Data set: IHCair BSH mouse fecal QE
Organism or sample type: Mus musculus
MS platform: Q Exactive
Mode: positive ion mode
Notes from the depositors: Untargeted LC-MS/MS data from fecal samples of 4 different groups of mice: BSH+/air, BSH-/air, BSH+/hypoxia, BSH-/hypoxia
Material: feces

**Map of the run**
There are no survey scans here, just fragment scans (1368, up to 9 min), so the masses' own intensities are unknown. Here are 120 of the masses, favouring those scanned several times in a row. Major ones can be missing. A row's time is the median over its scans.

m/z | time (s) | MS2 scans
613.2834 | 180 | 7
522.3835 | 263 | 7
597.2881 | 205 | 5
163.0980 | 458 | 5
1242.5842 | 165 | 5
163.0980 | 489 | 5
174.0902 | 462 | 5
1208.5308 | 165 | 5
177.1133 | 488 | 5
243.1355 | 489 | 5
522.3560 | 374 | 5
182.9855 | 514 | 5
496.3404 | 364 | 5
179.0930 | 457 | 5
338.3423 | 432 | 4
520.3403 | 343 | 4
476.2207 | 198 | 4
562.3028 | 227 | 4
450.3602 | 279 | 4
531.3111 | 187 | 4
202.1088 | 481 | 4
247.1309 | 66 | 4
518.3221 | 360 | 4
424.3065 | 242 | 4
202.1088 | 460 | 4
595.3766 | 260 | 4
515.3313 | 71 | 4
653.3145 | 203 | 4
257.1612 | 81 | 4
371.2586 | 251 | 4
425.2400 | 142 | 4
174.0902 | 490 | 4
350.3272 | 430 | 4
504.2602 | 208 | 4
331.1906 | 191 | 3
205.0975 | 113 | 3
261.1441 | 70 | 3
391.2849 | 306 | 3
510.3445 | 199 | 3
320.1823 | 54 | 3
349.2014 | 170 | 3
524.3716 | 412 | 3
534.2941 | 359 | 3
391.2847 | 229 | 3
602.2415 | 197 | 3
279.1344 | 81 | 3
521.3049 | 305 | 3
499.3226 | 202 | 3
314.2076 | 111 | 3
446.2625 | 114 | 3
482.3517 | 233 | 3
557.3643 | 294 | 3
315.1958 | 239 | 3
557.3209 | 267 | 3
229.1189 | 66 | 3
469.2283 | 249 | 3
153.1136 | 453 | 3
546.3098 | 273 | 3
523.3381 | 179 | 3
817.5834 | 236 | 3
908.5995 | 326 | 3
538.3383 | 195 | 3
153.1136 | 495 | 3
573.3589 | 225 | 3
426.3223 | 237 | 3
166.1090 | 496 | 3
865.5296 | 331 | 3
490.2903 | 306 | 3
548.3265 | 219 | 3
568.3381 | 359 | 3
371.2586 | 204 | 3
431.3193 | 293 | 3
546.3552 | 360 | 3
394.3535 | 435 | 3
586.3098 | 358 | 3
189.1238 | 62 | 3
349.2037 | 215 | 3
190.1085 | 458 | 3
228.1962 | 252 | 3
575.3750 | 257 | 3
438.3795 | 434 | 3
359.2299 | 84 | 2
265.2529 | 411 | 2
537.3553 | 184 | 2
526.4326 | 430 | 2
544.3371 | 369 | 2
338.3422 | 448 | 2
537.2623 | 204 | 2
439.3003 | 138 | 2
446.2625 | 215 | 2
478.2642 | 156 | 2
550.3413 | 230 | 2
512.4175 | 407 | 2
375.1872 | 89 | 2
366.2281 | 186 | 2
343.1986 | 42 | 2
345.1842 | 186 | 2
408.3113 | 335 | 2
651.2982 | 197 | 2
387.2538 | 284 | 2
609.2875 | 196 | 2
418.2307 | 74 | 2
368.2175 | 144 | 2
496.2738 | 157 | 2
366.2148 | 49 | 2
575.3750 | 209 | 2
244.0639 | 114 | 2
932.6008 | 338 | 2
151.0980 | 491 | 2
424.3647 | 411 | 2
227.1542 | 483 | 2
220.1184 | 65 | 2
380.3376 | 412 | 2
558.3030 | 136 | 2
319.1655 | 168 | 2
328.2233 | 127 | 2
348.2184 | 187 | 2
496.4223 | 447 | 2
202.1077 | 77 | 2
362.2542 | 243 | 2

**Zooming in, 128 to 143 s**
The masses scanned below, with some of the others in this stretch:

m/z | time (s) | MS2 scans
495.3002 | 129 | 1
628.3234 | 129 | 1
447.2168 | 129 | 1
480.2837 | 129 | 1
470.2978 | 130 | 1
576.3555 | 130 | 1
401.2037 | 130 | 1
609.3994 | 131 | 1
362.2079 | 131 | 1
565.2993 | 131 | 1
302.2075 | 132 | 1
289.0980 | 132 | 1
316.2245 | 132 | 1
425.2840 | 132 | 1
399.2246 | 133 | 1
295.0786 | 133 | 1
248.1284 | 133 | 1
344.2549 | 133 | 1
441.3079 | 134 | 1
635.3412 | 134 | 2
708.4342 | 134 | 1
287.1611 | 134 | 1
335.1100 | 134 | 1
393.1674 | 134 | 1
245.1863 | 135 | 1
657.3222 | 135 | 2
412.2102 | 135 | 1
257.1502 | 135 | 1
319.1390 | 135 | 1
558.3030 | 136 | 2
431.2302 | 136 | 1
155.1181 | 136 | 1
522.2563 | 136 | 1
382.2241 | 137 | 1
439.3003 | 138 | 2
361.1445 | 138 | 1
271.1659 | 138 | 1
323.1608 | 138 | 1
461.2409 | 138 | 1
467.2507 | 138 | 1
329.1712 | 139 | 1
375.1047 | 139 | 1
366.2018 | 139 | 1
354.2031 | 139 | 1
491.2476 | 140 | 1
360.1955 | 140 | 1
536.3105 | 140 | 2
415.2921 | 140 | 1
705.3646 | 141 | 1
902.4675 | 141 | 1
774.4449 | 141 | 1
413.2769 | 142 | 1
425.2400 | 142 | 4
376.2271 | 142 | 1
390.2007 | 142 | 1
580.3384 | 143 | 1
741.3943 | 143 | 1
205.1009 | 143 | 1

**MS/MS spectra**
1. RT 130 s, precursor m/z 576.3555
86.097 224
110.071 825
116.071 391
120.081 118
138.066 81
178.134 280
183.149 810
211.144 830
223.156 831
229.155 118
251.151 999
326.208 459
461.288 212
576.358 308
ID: By mass alone: 138.066 C6H8N3O+, 120.081 C8H10N+, 116.071 C5H10NO2+, 110.071 C5H8N3+, 86.097 C5H12N+. Possible markers: 110.071 (histidine immonium), 86.097 (leucine or isoleucine immonium).

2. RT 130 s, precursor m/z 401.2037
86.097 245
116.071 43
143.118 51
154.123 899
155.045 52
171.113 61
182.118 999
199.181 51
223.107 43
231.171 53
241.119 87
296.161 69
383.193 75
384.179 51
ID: C17H29N4O7+ fits the precursor's mass; [M+H]+ of C17H28N4O7. Structure not assigned.
Fragment ions:
  384.179 C17H26N3O7+
  383.193 C17H27N4O6+
  296.161 C14H22N3O4+
  241.119 C11H17N2O4+
  231.171 C11H23N2O3+
  223.107 C11H15N2O3+
  199.181 C11H23N2O+
  182.118 C10H16NO2+
  171.113 C8H15N2O2+
  155.045 C6H7N2O3+
  154.123 C9H16NO+
  143.118 C7H15N2O+
  116.071 C5H10NO2+
  86.097 C5H12N+

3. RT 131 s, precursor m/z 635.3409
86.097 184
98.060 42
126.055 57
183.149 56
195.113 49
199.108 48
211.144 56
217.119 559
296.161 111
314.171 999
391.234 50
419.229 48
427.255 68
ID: C30H47N6O9+; most likely C30H46N6O9 as [M+H]+. No structure assigned. Class: Polypeptides.
Candidates for C30H46N6O9 [M+H]+, with the chance of each:
  0.13 CC(C)CC(NC(=O)C1CCCN1C(=O)C1CCC(=O)N1)C(=O)N1CCCC1C(=O)N1CCCC1C(=O)NC(C(=O)O)C(C)O (in silico)
  0.03 CCC(C)C(NC(=O)C1CCCN1C(=O)C1CCC(=O)N1)C(=O)N1CCCC1C(=O)N1CCCC1C(=O)NC(C(=O)O)C(C)O (in silico)
  0.84 none of these
Fragment ions:
  427.255 C20H35N4O6+
  314.171 C14H24N3O5+
  296.161 C14H22N3O4+
  217.119 C9H17N2O4+
  211.144 C11H19N2O2+
  199.108 C9H15N2O3+
  195.113 C10H15N2O2+
  183.149 C10H19N2O+
  126.055 C6H8NO2+
  98.060 C5H8NO+
  86.097 C5H12N+

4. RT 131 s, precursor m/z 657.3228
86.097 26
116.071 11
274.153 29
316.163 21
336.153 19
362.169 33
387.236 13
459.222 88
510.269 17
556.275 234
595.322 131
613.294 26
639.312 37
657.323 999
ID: Elutes with scan 3, and together they fit one molecule, C30H46N6O9, as [M+H]+ there and [M+Na]+ here. The ion is then C30H46N6NaO9+.
Candidates for C30H46N6O9 [M+Na]+, with the chance of each:
  0.13 CC(C)CC(NC(=O)C1CCCN1C(=O)C1CCC(=O)N1)C(=O)N1CCCC1C(=O)N1CCCC1C(=O)NC(C(=O)O)C(C)O (in silico)
  0.07 CCC(C)C(NC(=O)C1CCCN1C(=O)C1CCC(=O)N1)C(=O)N1CCCC1C(=O)N1CCCC1C(=O)NC(C(=O)O)C(C)O (in silico)
  0.80 none of these
Fragment ions:
  657.323 C30H46N6NaO9+ (precursor)
  639.312 C30H44N6NaO8+
  613.294 C28H42N6NaO8+
  595.322 C29H44N6NaO6+
  274.153 C13H21N3NaO2+
  116.071 C5H10NO2+
  86.097 C5H12N+

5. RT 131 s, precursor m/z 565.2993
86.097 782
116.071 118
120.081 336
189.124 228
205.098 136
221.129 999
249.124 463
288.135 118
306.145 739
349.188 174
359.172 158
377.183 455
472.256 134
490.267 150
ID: C26H41N6O8+; most likely C26H40N6O8 as [M+H]+. No structure assigned. Class: Polypeptides.
Fragment ions:
  490.267 C24H36N5O6+
  472.256 C24H34N5O5+
  377.183 C18H25N4O5+
  306.145 C15H20N3O4+
  288.135 C15H18N3O3+
  249.124 C13H17N2O3+
  221.129 C12H17N2O2+
  205.098 C11H13N2O2+
  189.124 C8H17N2O3+
  120.081 C8H10N+
  116.071 C5H10NO2+
  86.097 C5H12N+

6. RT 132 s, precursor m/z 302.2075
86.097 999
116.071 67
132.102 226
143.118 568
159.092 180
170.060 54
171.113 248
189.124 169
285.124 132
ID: C14H28N3O4+; most likely C14H27N3O4 as [M+H]+. No structure assigned.
Candidates for C14H27N3O4 [M+H]+, with the chance of each:
  0.13 CC(C)CC(N)C(=O)NCC(=O)NC(CC(C)C)C(=O)O
  0.08 Leu-Gly-Ile, CCC(C)C(NC(=O)CNC(=O)C(N)CC(C)C)C(=O)O
  0.07 Ile-Gly-Leu, CCC(C)C(N)C(=O)NCC(=O)NC(CC(C)C)C(=O)O
  0.05 Ile-Gly-Ile, CCC(C)C(N)C(=O)NCC(=O)NC(C(=O)O)C(C)CC
  0.67 none of these
Fragment ions:
  189.124 C8H17N2O3+
  171.113 C8H15N2O2+
  159.092 C10H11N2+
  143.118 C7H15N2O+
  132.102 C6H14NO2+
  116.071 C5H10NO2+
  86.097 C5H12N+

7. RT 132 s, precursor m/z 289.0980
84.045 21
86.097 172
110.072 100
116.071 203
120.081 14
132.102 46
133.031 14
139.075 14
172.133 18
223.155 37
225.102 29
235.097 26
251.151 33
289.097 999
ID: By mass alone: 132.102 C6H14NO2+, 120.081 C8H10N+, 116.071 C5H10NO2+, 110.072 C5H8N3+, 86.097 C5H12N+, 84.045 C4H6NO+. Possible markers: 110.072 (histidine immonium), 86.097 (leucine or isoleucine immonium).

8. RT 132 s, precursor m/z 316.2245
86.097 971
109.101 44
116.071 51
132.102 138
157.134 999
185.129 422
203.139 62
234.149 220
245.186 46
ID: C15H30N3O4+; most likely C15H29N3O4 as [M+H]+. No structure assigned.
Candidates for C15H29N3O4 [M+H]+, with the chance of each:
  0.13 Leu-Ala-Leu, CC(C)CC(N)C(=O)NC(C)C(=O)NC(CC(C)C)C(=O)O
  0.87 none of these
Fragment ions:
  245.186 C12H25N2O3+
  234.149 C14H20NO2+
  203.139 C9H19N2O3+
  185.129 C9H17N2O2+
  157.134 C8H17N2O+
  132.102 C6H14NO2+
  116.071 C5H10NO2+
  109.101 C8H13+
  86.097 C5H12N+

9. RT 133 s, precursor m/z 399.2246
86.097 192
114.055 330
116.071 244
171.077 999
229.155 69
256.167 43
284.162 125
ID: C18H31N4O6+; most likely C18H30N4O6 as [M+H]+. No structure assigned. Class: Polypeptides.
Fragment ions:
  256.167 C12H22N3O3+
  229.155 C11H21N2O3+
  171.077 C7H11N2O3+
  116.071 C5H10NO2+
  114.055 C5H8NO2+
  86.097 C5H12N+

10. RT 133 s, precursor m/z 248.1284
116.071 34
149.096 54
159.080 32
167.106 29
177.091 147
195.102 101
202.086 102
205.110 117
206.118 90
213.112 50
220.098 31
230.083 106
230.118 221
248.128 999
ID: Composition C14H18NO3+; not identified further.
Candidates for C14H17NO3 [M+H]+, with the chance of each:
  0.11 COc1cc2c(cc1OC)C(=CC(C)=O)NCC2
  0.89 none of these
Fragment ions:
  248.128 C14H18NO3+ (precursor)
  230.118 C14H16NO2+
  220.098 C12H14NO3+
  206.118 C12H16NO2+
  205.110 C12H15NO2+•
  202.086 C12H12NO2+
  195.102 C11H15O3+
  177.091 C11H13O2+
  167.106 C10H15O2+
  159.080 C11H11O+
  149.096 C10H13O+
  116.071 C5H10NO2+

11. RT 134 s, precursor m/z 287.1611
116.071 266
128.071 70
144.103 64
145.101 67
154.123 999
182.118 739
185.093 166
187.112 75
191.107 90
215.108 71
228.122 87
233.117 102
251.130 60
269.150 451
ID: Ranked ion formulas (unconfirmed): C13H23N2O5+ 0.54. Top candidate: [M+H]+ of C13H22N2O5. Under C13H23N2O5+: fragments: 269.150 C13H21N2O4+, 191.107 C12H15O2+, 185.093 C8H13N2O3+, 182.118 C10H16NO2+, 154.123 C9H16NO+, 145.101 C11H13+, 144.103 C7H14NO2+, 128.071 C6H10NO2+, 116.071 C5H10NO2+. Losses from the precursor: H2O to 269.150.

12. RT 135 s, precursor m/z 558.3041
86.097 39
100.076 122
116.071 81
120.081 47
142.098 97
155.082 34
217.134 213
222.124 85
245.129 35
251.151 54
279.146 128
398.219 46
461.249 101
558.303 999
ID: Ranked ion formulas (unconfirmed): C26H44N3O10+ 0.08. By mass alone: 155.082 C7H11N2O2+, 142.098 C6H12N3O+, 120.081 C8H10N+, 116.071 C5H10NO2+, 100.076 C5H10NO+, 86.097 C5H12N+. Possible markers: 120.081 (phenylalanine immonium), 86.097 (leucine or isoleucine immonium).

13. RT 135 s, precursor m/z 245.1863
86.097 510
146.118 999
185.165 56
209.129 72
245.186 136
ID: C12H25N2O3+; most likely C12H24N2O3 as [M+H]+. No structure assigned. Class: Carboxylic acids and derivatives.
Candidates for C12H24N2O3 [M+H]+, with the chance of each:
  0.12 COC(=O)C(CC(C)C)NC(=O)C(N)C(C)C
  0.88 none of these
Fragment ions:
  245.186 C12H25N2O3+ (precursor)
  185.165 C10H21N2O+
  146.118 C7H16NO2+
  86.097 C5H12N+

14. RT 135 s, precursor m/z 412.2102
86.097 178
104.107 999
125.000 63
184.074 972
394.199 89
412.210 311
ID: A weak lead: LPC 9:1;O, C17H34NO8P, [M+H]+.
Fragment ions:
  412.210 C17H35NO8P+ (precursor)
  394.199 C17H33NO7P+
  184.074 C5H15NO4P+
  125.000 C2H6O4P+
  104.107 C5H14NO+
  86.097 C5H12N+

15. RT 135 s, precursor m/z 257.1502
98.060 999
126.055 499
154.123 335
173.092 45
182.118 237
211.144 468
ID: C12H21N2O4+; most likely C12H20N2O4 as [M+H]+. No structure assigned. Class: Carboxylic acids and derivatives.
Candidates for C12H20N2O4 [M+H]+, with the chance of each:
  0.16 CCC(C)C(NC(=O)CN1CCCC1=O)C(=O)O
  0.12 CCC(C)C(NC(=O)C1CCCN1C=O)C(=O)O (in silico)
  0.72 none of these
Fragment ions:
  211.144 C11H19N2O2+
  182.118 C10H16NO2+
  173.092 C7H13N2O3+
  154.123 C9H16NO+
  126.055 C6H8NO2+
  98.060 C5H8NO+

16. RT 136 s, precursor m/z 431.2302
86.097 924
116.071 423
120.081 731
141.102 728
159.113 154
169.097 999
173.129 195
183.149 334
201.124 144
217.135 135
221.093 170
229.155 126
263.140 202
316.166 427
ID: Ranked ion formulas (unconfirmed): C22H31N4O5+ 0.34. By mass alone: 173.129 C8H17N2O2+, 169.097 C8H13N2O2+, 159.113 C7H15N2O2+, 141.102 C7H13N2O+, 120.081 C8H10N+, 116.071 C5H10NO2+, 86.097 C5H12N+. Possible markers: 120.081 (phenylalanine immonium), 86.097 (leucine or isoleucine immonium).

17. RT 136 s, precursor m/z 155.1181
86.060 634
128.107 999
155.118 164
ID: C8H15N2O+; most likely C8H14N2O as [M+H]+. No structure assigned.
Candidates for C8H14N2O [M+H]+, with the chance of each:
  0.14 4-propan-2-ylmorpholine-3-carbonitrile, CC(C)N1CCOCC1C#N
  0.03 2-methyl-2-morpholin-4-ylpropanenitrile, CC(C)(C#N)N1CCOCC1
  0.83 none of these
Fragment ions:
  155.118 C8H15N2O+ (precursor)
  128.107 C7H14NO+
  86.060 C4H8NO+

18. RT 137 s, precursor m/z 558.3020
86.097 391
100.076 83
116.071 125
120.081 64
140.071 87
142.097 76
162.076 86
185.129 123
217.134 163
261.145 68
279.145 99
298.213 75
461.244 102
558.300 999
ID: Ranked ion formulas (unconfirmed): C26H44N3O10+ 0.30. By mass alone: 142.097 C6H12N3O+, 140.071 C7H10NO2+, 120.081 C8H10N+, 116.071 C5H10NO2+, 100.076 C5H10NO+, 86.097 C5H12N+. Possible markers: 120.081 (phenylalanine immonium), 86.097 (leucine or isoleucine immonium).

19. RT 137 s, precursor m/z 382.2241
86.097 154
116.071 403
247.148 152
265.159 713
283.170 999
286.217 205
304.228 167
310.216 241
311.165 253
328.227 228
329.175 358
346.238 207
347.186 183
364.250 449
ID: Losses from the precursor: H2O + NH3 to 347.186. By mass alone: 116.071 C5H10NO2+, 86.097 C5H12N+. Possible markers: 86.097 (leucine or isoleucine immonium).

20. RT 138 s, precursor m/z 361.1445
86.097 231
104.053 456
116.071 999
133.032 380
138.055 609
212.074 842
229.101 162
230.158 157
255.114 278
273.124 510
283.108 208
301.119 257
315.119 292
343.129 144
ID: By mass alone: 138.055 C7H8NO2+, 116.071 C5H10NO2+, 86.097 C5H12N+. Possible markers: 86.097 (leucine or isoleucine immonium).

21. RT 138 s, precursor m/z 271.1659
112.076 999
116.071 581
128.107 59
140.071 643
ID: C13H23N2O4+; most likely C13H22N2O4 as [M+H]+. No structure assigned. Class: Carboxylic acids and derivatives.
Fragment ions:
  140.071 C7H10NO2+
  128.107 C7H14NO+
  116.071 C5H10NO2+
  112.076 C6H10NO+

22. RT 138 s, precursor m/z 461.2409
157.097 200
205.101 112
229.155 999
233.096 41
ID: C20H37N4O6S+; most likely C20H36N4O6S as [M+H]+. No structure assigned. Class: Carboxylic acids and derivatives.
Candidates for C20H36N4O6S [M+H]+, with the chance of each:
  0.13 CCC(C)C(NC(=O)C1CCCN1C(=O)C(CCSC)NC(=O)C(N)C(C)O)C(=O)O (in silico)
  0.06 CSCCC(NC(=O)C(N)C(C)O)C(=O)N1CCCC1C(=O)NC(CC(C)C)C(=O)O (in silico)
  0.81 none of these
Fragment ions:
  229.155 C11H21N2O3+
  157.097 C7H13N2O2+

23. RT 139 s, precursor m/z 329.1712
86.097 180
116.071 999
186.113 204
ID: C15H25N2O6+; most likely C15H24N2O6 as [M+H]+. No structure assigned. Class: Carboxylic acids and derivatives.
Candidates for C15H24N2O6 [M+H]+, with the chance of each:
  0.16 CCC(C)C(NC(=O)CCC(=O)O)C(=O)N1CCCC1C(=O)O (in silico)
  0.05 CC(C)CC(NC(=O)CC(O)C=O)C(=O)N1CCCC1C(=O)O
  0.79 none of these
Fragment ions:
  186.113 C9H16NO3+
  116.071 C5H10NO2+
  86.097 C5H12N+

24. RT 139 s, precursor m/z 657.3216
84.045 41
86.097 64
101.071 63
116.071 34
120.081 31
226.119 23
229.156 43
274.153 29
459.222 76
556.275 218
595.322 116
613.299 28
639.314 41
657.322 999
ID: Comes out with scan 3, and together they fit one molecule, C30H46N6O9, as [M+H]+ there and [M+Na]+ here. That would make the ion C30H46N6NaO9+.
Candidates for C30H46N6O9 [M+Na]+, with the chance of each:
  0.07 CCC(C)C(NC(=O)C1CCCN1C(=O)C1CCC(=O)N1)C(=O)N1CCCC1C(=O)N1CCCC1C(=O)NC(C(=O)O)C(C)O (in silico)
  0.05 CC(C)CC(NC(=O)C1CCCN1C(=O)C1CCC(=O)N1)C(=O)N1CCCC1C(=O)N1CCCC1C(=O)NC(C(=O)O)C(C)O (in silico)
  0.88 none of these
Fragment ions:
  657.322 C30H46N6NaO9+ (precursor)
  639.314 C30H44N6NaO8+
  595.322 C29H44N6NaO6+
  274.153 C13H21N3NaO2+
  226.119 C10H16N3O3+
  120.081 C8H10N+
  116.071 C5H10NO2+
  101.071 C4H9N2O+
  86.097 C5H12N+
  84.045 C4H6NO+

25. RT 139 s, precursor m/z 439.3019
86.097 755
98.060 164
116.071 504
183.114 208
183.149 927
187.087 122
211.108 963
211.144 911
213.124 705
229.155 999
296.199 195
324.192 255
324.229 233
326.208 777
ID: Ranked ion formulas (unconfirmed): C20H43N2O8+ 0.11. By mass alone: 116.071 C5H10NO2+, 98.060 C5H8NO+, 86.097 C5H12N+. Possible markers: 86.097 (leucine or isoleucine immonium).

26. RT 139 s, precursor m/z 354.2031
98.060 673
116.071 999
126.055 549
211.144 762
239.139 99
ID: C17H28N3O5+; most likely C17H27N3O5 as [M+H]+. No structure assigned. Class: Carboxylic acids and derivatives.
Candidates for C17H27N3O5 [M+H]+, with the chance of each:
  0.12 CCC(C)C(NC(=O)C1CCCN1C=O)C(=O)N1CCCC1C(=O)O (in silico)
  0.06 CC(C)CC(NC(=O)C1CCCN1C=O)C(=O)N1CCCC1C(=O)O (in silico)
  0.82 none of these
Fragment ions:
  239.139 C12H19N2O3+
  211.144 C11H19N2O2+
  126.055 C6H8NO2+
  116.071 C5H10NO2+
  98.060 C5H8NO+

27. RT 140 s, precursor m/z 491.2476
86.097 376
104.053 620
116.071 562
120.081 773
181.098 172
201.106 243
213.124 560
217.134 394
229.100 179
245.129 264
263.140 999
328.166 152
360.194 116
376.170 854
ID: By mass alone: 120.081 C8H10N+, 116.071 C5H10NO2+, 86.097 C5H12N+. Possible markers: 120.081 (phenylalanine immonium), 86.097 (leucine or isoleucine immonium).

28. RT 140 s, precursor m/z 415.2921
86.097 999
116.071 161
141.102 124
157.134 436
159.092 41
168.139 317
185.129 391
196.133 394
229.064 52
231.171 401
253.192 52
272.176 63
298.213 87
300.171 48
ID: C20H39N4O5+; most likely C20H38N4O5 as [M+H]+. No structure assigned. Class: Polypeptides.
Fragment ions:
  298.213 C15H28N3O3+
  253.192 C14H25N2O2+
  231.171 C11H23N2O3+
  196.133 C11H18NO2+
  185.129 C9H17N2O2+
  168.139 C10H18NO+
  159.092 C10H11N2+
  157.134 C8H17N2O+
  141.102 C7H13N2O+
  116.071 C5H10NO2+
  86.097 C5H12N+

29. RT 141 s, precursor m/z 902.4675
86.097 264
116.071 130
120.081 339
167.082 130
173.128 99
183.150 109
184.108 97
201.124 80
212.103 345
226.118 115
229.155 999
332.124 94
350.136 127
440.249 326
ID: Best ion formula, uncertain: C42H64N9O13+.
Fragment ions:
  229.155 C11H21N2O3+
  226.118 C10H16N3O3+
  212.103 C9H14N3O3+
  201.124 C9H17N2O3+
  184.108 C8H14N3O2+
  183.150 C10H19N2O+
  173.128 C8H17N2O2+
  167.082 C8H11N2O2+
  120.081 C8H10N+
  116.071 C5H10NO2+
  86.097 C5H12N+

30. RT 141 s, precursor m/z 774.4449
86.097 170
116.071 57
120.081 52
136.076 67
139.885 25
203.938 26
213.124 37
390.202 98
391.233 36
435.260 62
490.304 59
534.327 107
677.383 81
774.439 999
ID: By mass alone: 136.076 C8H10NO+, 120.081 C8H10N+, 116.071 C5H10NO2+, 86.097 C5H12N+. Possible markers: 136.076 (tyrosine immonium), 120.081 (phenylalanine immonium), 86.097 (leucine or isoleucine immonium).

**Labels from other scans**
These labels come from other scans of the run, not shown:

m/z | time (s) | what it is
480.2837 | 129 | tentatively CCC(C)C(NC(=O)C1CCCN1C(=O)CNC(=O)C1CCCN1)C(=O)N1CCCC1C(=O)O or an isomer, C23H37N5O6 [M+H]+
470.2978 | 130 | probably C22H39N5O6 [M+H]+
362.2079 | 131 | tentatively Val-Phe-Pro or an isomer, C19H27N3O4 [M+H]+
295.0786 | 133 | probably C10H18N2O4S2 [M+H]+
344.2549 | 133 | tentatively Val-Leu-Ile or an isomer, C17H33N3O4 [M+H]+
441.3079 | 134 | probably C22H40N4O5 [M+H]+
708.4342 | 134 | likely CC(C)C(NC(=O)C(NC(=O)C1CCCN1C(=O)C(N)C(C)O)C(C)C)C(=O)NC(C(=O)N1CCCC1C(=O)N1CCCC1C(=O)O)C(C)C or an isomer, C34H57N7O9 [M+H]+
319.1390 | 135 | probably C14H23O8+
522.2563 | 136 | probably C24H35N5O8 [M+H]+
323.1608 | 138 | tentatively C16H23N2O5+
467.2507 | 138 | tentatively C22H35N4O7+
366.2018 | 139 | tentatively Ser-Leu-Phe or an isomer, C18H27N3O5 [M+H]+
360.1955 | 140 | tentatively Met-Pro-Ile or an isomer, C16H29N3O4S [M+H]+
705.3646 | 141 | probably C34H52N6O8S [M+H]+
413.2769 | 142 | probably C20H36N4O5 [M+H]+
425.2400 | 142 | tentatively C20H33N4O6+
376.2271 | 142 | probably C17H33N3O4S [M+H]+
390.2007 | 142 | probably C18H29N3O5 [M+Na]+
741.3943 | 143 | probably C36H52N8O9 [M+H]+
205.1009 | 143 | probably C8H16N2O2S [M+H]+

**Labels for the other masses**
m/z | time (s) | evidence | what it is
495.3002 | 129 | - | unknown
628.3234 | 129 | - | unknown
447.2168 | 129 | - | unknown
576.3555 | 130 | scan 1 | unknown
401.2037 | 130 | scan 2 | probably C17H28N4O7 [M+H]+
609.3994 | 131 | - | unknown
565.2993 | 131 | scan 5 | probably C26H40N6O8 [M+H]+
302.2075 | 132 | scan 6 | probably C14H27N3O4 [M+H]+
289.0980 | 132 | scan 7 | unknown
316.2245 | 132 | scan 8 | probably C15H29N3O4 [M+H]+
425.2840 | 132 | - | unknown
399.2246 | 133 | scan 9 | probably C18H30N4O6 [M+H]+
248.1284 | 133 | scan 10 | C14H18NO3+
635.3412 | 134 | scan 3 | probably C30H46N6O9 [M+H]+
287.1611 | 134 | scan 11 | unknown
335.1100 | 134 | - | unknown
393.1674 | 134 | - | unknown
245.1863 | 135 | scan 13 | probably C12H24N2O3 [M+H]+
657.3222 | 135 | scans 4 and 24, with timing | probably [M+Na]+ of the molecule that gives 635.3412 (C30H46N6O9)
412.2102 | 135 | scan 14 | tentatively LPC 9:1;O, C17H34NO8P [M+H]+
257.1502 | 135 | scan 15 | probably C12H20N2O4 [M+H]+
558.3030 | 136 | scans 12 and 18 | unknown
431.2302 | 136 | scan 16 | unknown
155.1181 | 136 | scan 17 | probably C8H14N2O [M+H]+
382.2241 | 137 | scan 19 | unknown
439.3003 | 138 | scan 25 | unknown
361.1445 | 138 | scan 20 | unknown
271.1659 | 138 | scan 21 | probably C13H22N2O4 [M+H]+
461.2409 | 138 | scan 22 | probably C20H36N4O6S [M+H]+
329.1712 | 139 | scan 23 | probably C15H24N2O6 [M+H]+
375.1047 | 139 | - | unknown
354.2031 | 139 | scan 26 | probably C17H27N3O5 [M+H]+
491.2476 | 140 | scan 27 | unknown
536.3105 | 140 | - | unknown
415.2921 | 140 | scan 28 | probably C20H38N4O5 [M+H]+
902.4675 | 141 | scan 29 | tentatively C42H64N9O13+
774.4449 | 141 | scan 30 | unknown
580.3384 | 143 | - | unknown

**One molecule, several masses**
- At 134 s, 2 masses probably come from one molecule, C30H46N6O9: 635.3412 [M+H]+ and 657.3222 [M+Na]+.